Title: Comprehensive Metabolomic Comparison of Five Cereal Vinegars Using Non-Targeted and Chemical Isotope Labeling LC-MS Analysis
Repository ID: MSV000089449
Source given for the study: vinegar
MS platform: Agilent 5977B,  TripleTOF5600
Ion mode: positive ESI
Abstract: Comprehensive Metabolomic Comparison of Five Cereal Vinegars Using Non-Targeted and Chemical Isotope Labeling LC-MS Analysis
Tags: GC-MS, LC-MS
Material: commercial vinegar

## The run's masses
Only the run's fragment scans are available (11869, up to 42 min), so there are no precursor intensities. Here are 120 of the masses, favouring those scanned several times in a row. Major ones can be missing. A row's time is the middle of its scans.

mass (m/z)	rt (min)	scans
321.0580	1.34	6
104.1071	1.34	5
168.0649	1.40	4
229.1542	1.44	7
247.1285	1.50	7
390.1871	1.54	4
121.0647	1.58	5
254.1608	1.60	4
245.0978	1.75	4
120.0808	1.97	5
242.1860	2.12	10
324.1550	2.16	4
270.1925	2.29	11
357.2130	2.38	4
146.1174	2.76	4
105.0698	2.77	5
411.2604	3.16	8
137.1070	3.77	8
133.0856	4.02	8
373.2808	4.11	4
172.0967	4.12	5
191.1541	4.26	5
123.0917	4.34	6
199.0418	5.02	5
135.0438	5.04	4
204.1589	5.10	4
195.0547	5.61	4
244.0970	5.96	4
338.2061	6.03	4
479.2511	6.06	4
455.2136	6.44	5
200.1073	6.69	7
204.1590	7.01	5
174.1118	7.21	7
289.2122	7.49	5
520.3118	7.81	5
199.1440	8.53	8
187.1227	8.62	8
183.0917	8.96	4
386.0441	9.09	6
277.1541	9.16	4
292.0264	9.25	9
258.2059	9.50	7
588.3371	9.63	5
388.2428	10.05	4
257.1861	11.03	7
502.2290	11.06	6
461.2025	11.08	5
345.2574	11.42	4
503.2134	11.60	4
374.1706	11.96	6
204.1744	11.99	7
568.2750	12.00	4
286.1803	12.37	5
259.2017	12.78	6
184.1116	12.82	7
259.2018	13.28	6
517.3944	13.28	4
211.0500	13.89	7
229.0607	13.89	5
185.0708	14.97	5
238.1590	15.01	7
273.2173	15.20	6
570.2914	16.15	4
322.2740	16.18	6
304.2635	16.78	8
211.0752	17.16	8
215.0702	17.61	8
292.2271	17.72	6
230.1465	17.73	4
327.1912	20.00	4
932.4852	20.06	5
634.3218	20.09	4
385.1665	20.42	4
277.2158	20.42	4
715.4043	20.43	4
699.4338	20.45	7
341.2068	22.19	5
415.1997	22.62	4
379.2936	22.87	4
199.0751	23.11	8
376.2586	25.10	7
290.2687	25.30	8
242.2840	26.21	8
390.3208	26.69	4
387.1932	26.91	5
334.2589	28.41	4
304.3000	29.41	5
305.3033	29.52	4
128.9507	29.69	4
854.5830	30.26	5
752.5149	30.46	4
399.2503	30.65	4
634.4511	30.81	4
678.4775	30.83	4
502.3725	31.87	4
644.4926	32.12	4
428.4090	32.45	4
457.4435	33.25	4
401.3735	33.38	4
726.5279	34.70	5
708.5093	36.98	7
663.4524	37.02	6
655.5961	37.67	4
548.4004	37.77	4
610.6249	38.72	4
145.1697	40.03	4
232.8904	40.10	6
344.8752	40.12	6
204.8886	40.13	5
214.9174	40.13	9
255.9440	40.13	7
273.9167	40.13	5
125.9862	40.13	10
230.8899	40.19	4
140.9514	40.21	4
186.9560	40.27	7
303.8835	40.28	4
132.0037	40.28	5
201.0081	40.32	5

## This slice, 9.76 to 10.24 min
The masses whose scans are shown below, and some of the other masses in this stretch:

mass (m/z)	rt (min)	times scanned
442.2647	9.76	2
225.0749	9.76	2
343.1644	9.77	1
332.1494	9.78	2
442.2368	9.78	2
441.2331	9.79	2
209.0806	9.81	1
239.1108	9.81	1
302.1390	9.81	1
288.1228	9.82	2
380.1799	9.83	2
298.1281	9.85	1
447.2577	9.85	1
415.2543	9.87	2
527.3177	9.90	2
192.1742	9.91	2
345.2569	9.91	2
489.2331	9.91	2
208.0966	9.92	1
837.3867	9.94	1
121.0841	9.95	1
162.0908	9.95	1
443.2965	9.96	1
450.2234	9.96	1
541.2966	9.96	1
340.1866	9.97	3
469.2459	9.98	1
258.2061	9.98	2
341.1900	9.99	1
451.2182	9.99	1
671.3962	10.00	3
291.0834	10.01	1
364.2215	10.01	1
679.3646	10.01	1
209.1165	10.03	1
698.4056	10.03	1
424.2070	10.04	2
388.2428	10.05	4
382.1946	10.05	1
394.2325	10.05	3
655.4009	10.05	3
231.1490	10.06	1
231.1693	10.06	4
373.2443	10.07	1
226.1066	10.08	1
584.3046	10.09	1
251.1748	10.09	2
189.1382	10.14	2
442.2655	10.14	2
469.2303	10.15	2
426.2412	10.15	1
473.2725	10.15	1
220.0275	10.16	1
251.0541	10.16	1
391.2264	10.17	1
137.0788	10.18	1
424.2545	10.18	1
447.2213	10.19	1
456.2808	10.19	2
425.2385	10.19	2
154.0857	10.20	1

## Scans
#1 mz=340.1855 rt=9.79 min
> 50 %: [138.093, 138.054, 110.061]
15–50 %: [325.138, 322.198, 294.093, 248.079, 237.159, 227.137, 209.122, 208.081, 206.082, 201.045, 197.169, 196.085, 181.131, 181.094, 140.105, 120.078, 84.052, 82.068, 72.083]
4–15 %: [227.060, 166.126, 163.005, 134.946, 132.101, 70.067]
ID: The ion is C16H26N3O5+. This scan alone may not settle the call.

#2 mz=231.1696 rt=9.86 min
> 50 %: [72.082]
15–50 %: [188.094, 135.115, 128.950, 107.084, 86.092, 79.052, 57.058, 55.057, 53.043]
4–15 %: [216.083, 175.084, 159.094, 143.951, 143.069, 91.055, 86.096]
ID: Likely formula C11H22N2O3 ([M+H]+, ion C11H23N2O3+).

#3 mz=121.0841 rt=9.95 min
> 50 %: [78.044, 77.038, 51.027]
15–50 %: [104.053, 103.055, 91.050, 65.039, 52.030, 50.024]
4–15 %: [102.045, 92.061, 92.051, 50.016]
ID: Best ion formula, uncertain: C8H10N+. What was isolated is the M+1 isotope of that ion.

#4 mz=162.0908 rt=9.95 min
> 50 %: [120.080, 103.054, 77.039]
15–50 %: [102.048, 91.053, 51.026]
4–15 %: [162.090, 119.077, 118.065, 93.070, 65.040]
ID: The ion is C10H12NO+. Estimated probability 1.00.
Annotated peaks: 162.090: C10H12NO+ (precursor) | 120.080: C8H10N+ (C2H2O lost) | 118.065: C8H8N+ (C2H4O lost) | 103.054: C8H7+ (C2H5NO lost) | 93.070: C7H9+ (C3H3NO lost) | 91.053: C7H7+ (C3H5NO lost) | 77.039: C6H5+ (C4H7NO lost) | 65.040: C5H5+ (C5H7NO lost)

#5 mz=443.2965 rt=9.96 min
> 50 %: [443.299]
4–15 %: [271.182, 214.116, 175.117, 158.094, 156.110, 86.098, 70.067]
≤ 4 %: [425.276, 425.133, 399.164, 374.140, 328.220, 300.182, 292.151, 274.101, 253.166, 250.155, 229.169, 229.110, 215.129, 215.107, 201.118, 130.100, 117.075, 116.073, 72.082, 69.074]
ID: Likely formula C20H38N6O5 ([M+H]+, ion C20H39N6O5+).

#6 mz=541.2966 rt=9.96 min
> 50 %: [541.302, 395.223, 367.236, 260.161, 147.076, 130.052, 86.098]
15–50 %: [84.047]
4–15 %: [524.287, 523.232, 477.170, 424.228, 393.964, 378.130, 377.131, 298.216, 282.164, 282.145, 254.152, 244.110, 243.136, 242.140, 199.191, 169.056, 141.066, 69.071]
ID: The ion is C24H41N6O8+. Estimated probability 0.98.
Annotated peaks: 541.302: C24H41N6O8+ (precursor) | 395.223: C14H31N6O7+ | 298.216: C20H28NO+ | 282.145: C13H20N3O4+ | 260.161: C11H22N3O4+ | 199.191: C10H23N4+ | 147.076: C5H11N2O3+ | 141.066: C6H9N2O2+ | 86.098: C5H12N+ | 69.071: C5H9+

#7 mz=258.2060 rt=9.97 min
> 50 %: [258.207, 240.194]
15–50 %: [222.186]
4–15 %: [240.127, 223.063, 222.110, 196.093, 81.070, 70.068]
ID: Likely formula C14H27NO3 ([M+H]+, ion C14H28NO3+). This scan alone may not settle the call. Estimated probability 0.86.
Annotated peaks: 258.207: C14H28NO3+ (precursor) | 240.194: C14H26NO2+ (H2O lost) | 222.186: C14H24NO+ (2 H2O lost) | 81.070: C6H9+

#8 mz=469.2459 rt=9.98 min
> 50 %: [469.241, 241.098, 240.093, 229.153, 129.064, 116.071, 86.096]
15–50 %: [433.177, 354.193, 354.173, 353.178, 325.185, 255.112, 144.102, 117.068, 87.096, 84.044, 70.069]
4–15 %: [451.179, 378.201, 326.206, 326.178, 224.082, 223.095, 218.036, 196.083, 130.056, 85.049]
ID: Likely formula C21H33N5O7 ([M+H]+, ion C21H34N5O7+). What was isolated is the M+1 isotope of that ion. Estimated probability 0.82.

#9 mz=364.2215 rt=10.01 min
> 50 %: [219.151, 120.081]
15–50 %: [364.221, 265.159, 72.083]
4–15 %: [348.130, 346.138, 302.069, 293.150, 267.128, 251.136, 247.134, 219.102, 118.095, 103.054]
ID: [M+Na]+ of C17H31N3O4: diprotin A, CCC(C)C(N)C(=O)N1CCCC1C(=O)NC(C(=O)O)C(C)CC, or an isomer much like it. This ion alone may not settle the call. Estimated probability 0.91.
Annotated peaks: 364.221: C17H31N3NaO4+ (precursor) | 251.136: C11H20N2NaO3+ | 247.134: C15H19O3+ | 219.151: C13H19N2O+ | 120.081: C8H10N+ | 103.054: C8H7+

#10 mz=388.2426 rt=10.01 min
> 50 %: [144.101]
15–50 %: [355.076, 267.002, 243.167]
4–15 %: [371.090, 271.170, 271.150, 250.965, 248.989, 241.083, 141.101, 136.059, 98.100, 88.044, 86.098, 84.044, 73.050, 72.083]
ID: The ion is C18H34N3O6+. This scan alone may not settle the call.

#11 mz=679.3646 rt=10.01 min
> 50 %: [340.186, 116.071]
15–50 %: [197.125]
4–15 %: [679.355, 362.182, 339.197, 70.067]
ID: The ion is C32H51N6O10+. Estimated probability 0.97.
Annotated peaks: 340.186: C16H26N3O5+ | 197.125: C5H17N4O4+ | 116.071: C5H10NO2+

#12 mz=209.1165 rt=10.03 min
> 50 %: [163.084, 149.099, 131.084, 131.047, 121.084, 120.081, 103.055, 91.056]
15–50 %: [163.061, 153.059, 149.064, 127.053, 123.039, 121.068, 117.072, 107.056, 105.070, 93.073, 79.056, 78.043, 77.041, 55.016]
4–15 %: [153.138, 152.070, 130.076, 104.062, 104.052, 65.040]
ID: By mass alone: 105.070 C8H9+, 103.055 C8H7+, 65.040 C5H5+. No confident formula. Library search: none.

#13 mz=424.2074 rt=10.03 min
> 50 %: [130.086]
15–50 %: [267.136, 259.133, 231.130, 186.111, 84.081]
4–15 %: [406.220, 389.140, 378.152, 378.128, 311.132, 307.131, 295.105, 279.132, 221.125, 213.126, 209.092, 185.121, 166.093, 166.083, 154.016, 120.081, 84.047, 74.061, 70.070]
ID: By mass alone: 120.081 C8H10N+, 84.081 C5H10N+, 74.061 C3H8NO+. Commonly read as 84.081 (lysine or pipecolate immonium), though other structures fit. Candidate ion formulas, none certain: C20H30N3O7+, score 0.12. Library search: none.

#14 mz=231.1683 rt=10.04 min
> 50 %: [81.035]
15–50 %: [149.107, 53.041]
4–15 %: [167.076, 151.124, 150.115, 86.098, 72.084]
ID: Best ion formula, uncertain: C11H23N2O3+. This scan alone may not settle the call. Estimated probability 0.69.
Annotated peaks: 151.124: C9H15N2+ | 149.107: C9H13N2+ | 86.098: C5H12N+ | 81.035: C5H5O+

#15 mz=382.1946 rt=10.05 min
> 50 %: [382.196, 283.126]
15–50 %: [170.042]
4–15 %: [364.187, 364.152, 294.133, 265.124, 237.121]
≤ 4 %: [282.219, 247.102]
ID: Likely formula C16H29N3O6 ([M+Na]+, ion C16H29N3NaO6+). Estimated probability 0.91.
Annotated peaks: 382.196: C16H29N3NaO6+ (precursor) | 364.187: C16H27N3NaO5+ (H2O lost) | 283.126: C11H20N2NaO5+ (C5H9NO lost) | 237.121: C10H18N2NaO3+

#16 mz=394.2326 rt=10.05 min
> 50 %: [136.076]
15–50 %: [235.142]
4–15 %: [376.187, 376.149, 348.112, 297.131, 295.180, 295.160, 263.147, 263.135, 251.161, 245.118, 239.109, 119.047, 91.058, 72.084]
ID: [M+H]+ of C20H31N3O5; a weak lead is Val-Tyr-Leu, CC(C)CC(NC(=O)C(Cc1ccc(O)cc1)NC(=O)C(N)C(C)C)C(=O)O or something close to it. Estimated probability 0.51.
Annotated peaks: 295.180: C19H23N2O+ | 251.161: C10H23N2O5+ | 245.118: C15H17O3+ | 136.076: C8H10NO+
Chance of each structure for C20H31N3O5 [M+H]+: Val-Tyr-Leu, CC(C)CC(NC(=O)C(Cc1ccc(O)cc1)NC(=O)C(N)C(C)C)C(=O)O, p=6% | Val-Tyr-Ile, CCC(C)C(NC(=O)C(Cc1ccc(O)cc1)NC(=O)C(N)C(C)C)C(=O)O, p=6% | something else, p=88%

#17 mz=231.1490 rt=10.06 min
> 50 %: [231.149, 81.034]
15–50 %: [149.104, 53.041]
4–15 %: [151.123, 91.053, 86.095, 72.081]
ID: The ion is C14H19N2O+. Estimated probability 0.93.
Annotated peaks: 231.149: C14H19N2O+ (precursor) | 151.123: C9H15N2+ (C5H4O lost) | 86.095: C5H12N+ | 81.034: C5H5O+ | 72.081: C4H10N+

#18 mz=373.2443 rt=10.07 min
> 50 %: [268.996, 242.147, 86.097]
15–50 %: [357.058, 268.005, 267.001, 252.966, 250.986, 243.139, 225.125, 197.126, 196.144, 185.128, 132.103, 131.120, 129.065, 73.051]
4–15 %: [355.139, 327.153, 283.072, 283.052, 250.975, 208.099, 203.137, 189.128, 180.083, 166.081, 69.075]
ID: Best ion formula, uncertain: C17H33N4O5+. Some main peaks are unassigned, so the spectrum may be mixed.

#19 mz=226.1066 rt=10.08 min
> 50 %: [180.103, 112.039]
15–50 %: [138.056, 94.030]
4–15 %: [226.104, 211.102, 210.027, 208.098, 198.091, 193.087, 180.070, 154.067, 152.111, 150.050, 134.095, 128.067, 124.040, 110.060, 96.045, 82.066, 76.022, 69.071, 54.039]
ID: Likely formula C11H15NO4 ([M+H]+, ion C11H16NO4+). Estimated probability 0.95. Likely class: Carboxylic acids and derivatives.
Annotated peaks: 208.098: C11H14NO3+ (H2O lost) | 180.103: C10H14NO2+ (CH2O2 lost) | 138.056: C7H8NO2+ (C4H8O2 lost) | 124.040: C6H6NO2+ | 112.039: C5H6NO2+ | 110.060: C6H8NO+ | 96.045: C5H6NO+ | 94.030: C5H4NO+ | 82.066: C5H8N+ | 69.071: C5H9+

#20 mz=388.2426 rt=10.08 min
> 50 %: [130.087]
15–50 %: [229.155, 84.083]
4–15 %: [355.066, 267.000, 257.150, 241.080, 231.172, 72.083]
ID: Likely formula C18H33N3O6 ([M+H]+, ion C18H34N3O6+). Estimated probability 0.99. Likely class: Carboxylic acids and derivatives.
Annotated peaks: 257.150: C12H21N2O4+ | 229.155: C11H21N2O3+ | 130.087: C6H12NO2+

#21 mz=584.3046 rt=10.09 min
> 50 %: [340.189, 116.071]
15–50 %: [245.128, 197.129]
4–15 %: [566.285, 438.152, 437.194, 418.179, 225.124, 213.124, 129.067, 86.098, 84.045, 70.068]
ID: By mass alone: 116.071 C5H10NO2+, 86.098 C5H12N+. No confident formula. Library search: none.

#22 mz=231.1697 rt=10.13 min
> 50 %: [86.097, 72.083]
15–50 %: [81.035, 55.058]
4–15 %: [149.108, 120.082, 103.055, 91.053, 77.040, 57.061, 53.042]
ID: The ion is C11H23N2O3+. This scan alone may not settle the call. Some main peaks are unassigned, so the spectrum may be mixed.

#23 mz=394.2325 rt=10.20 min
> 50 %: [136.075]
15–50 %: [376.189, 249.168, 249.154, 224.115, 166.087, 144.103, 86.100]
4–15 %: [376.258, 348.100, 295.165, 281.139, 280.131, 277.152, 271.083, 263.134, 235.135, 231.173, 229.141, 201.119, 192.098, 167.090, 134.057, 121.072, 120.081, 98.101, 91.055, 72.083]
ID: Likely formula C20H31N3O5 ([M+H]+, ion C20H32N3O5+). Estimated probability 0.77.
Annotated peaks: 295.165: C15H23N2O4+ (C5H9NO lost) | 281.139: C15H21O5+ | 192.098: C6H14N3O4+ | 166.087: C9H12NO2+ | 136.075: C8H10NO+ | 134.057: C3H8N3O3+ | 120.081: C8H10N+ | 91.055: C7H7+
Chance of each structure for C20H31N3O5 [M+H]+: Tyr-Leu-Val, CC(C)CC(NC(=O)C(N)Cc1ccc(O)cc1)C(=O)NC(C(=O)O)C(C)C, p=19% | Tyr-Ile-Val, CCC(C)C(NC(=O)C(N)Cc1ccc(O)cc1)C(=O)NC(C(=O)O)C(C)C, p=11% | Leu-Tyr-Val, CC(C)CC(N)C(=O)NC(Cc1ccc(O)cc1)C(=O)NC(C(=O)O)C(C)C, p=5% | Tyr-Val-Leu, CC(C)CC(NC(=O)C(NC(=O)C(N)Cc1ccc(O)cc1)C(C)C)C(=O)O, p=5% | Tyr-Val-Ile, CCC(C)C(NC(=O)C(NC(=O)C(N)Cc1ccc(O)cc1)C(C)C)C(=O)O, p=3% | something else, p=57%

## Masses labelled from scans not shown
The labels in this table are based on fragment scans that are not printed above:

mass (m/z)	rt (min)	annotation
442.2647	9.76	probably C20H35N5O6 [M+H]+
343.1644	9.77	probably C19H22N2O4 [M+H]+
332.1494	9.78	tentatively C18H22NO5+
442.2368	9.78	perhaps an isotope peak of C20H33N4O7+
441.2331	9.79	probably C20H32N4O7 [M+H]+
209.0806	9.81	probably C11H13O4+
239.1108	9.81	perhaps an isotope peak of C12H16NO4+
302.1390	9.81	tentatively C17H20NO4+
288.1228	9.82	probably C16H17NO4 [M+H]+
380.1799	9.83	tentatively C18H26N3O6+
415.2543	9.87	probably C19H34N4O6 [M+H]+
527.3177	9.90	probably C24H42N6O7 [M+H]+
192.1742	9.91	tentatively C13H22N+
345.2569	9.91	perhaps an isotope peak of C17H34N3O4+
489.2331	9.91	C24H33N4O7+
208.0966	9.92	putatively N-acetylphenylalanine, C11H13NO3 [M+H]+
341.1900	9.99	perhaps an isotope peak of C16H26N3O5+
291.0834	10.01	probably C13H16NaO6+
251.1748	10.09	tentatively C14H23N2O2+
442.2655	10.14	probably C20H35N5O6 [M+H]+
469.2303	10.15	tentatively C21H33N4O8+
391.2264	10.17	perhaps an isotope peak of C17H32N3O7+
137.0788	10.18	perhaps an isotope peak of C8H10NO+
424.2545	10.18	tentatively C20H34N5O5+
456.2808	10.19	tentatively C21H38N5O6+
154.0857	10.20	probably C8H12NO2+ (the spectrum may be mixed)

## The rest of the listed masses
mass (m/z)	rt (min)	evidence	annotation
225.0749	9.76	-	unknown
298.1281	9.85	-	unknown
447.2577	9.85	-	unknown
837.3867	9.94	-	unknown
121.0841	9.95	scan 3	perhaps an isotope peak of C8H10N+
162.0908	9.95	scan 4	C10H12NO+
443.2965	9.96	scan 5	probably C20H38N6O5 [M+H]+
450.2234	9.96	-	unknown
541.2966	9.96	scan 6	C24H41N6O8+
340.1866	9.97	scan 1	probably C16H26N3O5+
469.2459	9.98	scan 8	perhaps an isotope peak of C21H34N5O7+
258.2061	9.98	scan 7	probably C14H27NO3 [M+H]+
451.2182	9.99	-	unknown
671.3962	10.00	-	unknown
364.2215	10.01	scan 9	likely diprotin A or an isomer, C17H31N3O4 [M+Na]+
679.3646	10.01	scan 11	C32H51N6O10+
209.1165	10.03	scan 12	unknown
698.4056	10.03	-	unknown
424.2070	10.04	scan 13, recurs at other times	unknown (perhaps background, or a peak's tail)
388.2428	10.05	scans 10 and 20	probably C18H33N3O6 [M+H]+
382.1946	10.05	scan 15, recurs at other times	probably C16H29N3O6 [M+Na]+ (perhaps background, or a peak's tail)
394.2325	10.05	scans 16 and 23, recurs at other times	tentatively Val-Tyr-Leu or an isomer, C20H31N3O5 [M+H]+ (perhaps background, or a peak's tail)
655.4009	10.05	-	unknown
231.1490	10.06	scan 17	C14H19N2O+
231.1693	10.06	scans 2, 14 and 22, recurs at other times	probably C11H22N2O3 [M+H]+ (perhaps background, or a peak's tail)
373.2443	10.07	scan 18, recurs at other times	tentatively C17H33N4O5+ (the spectrum may be mixed) (perhaps background, or a peak's tail)
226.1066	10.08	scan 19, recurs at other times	probably C11H15NO4 [M+H]+ (perhaps background, or a peak's tail)
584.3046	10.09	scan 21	unknown
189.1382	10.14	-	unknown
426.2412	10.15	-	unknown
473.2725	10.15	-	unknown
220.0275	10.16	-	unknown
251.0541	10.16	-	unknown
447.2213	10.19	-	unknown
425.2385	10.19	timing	probably [M+H-NH3]+ of the molecule that gives 442.2655 (C20H35N5O6)

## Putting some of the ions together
- At 10.14 min, 2 masses probably come from one molecule, C20H35N5O6: 442.2655 [M+H]+ and 425.2385 [M+H-NH3]+.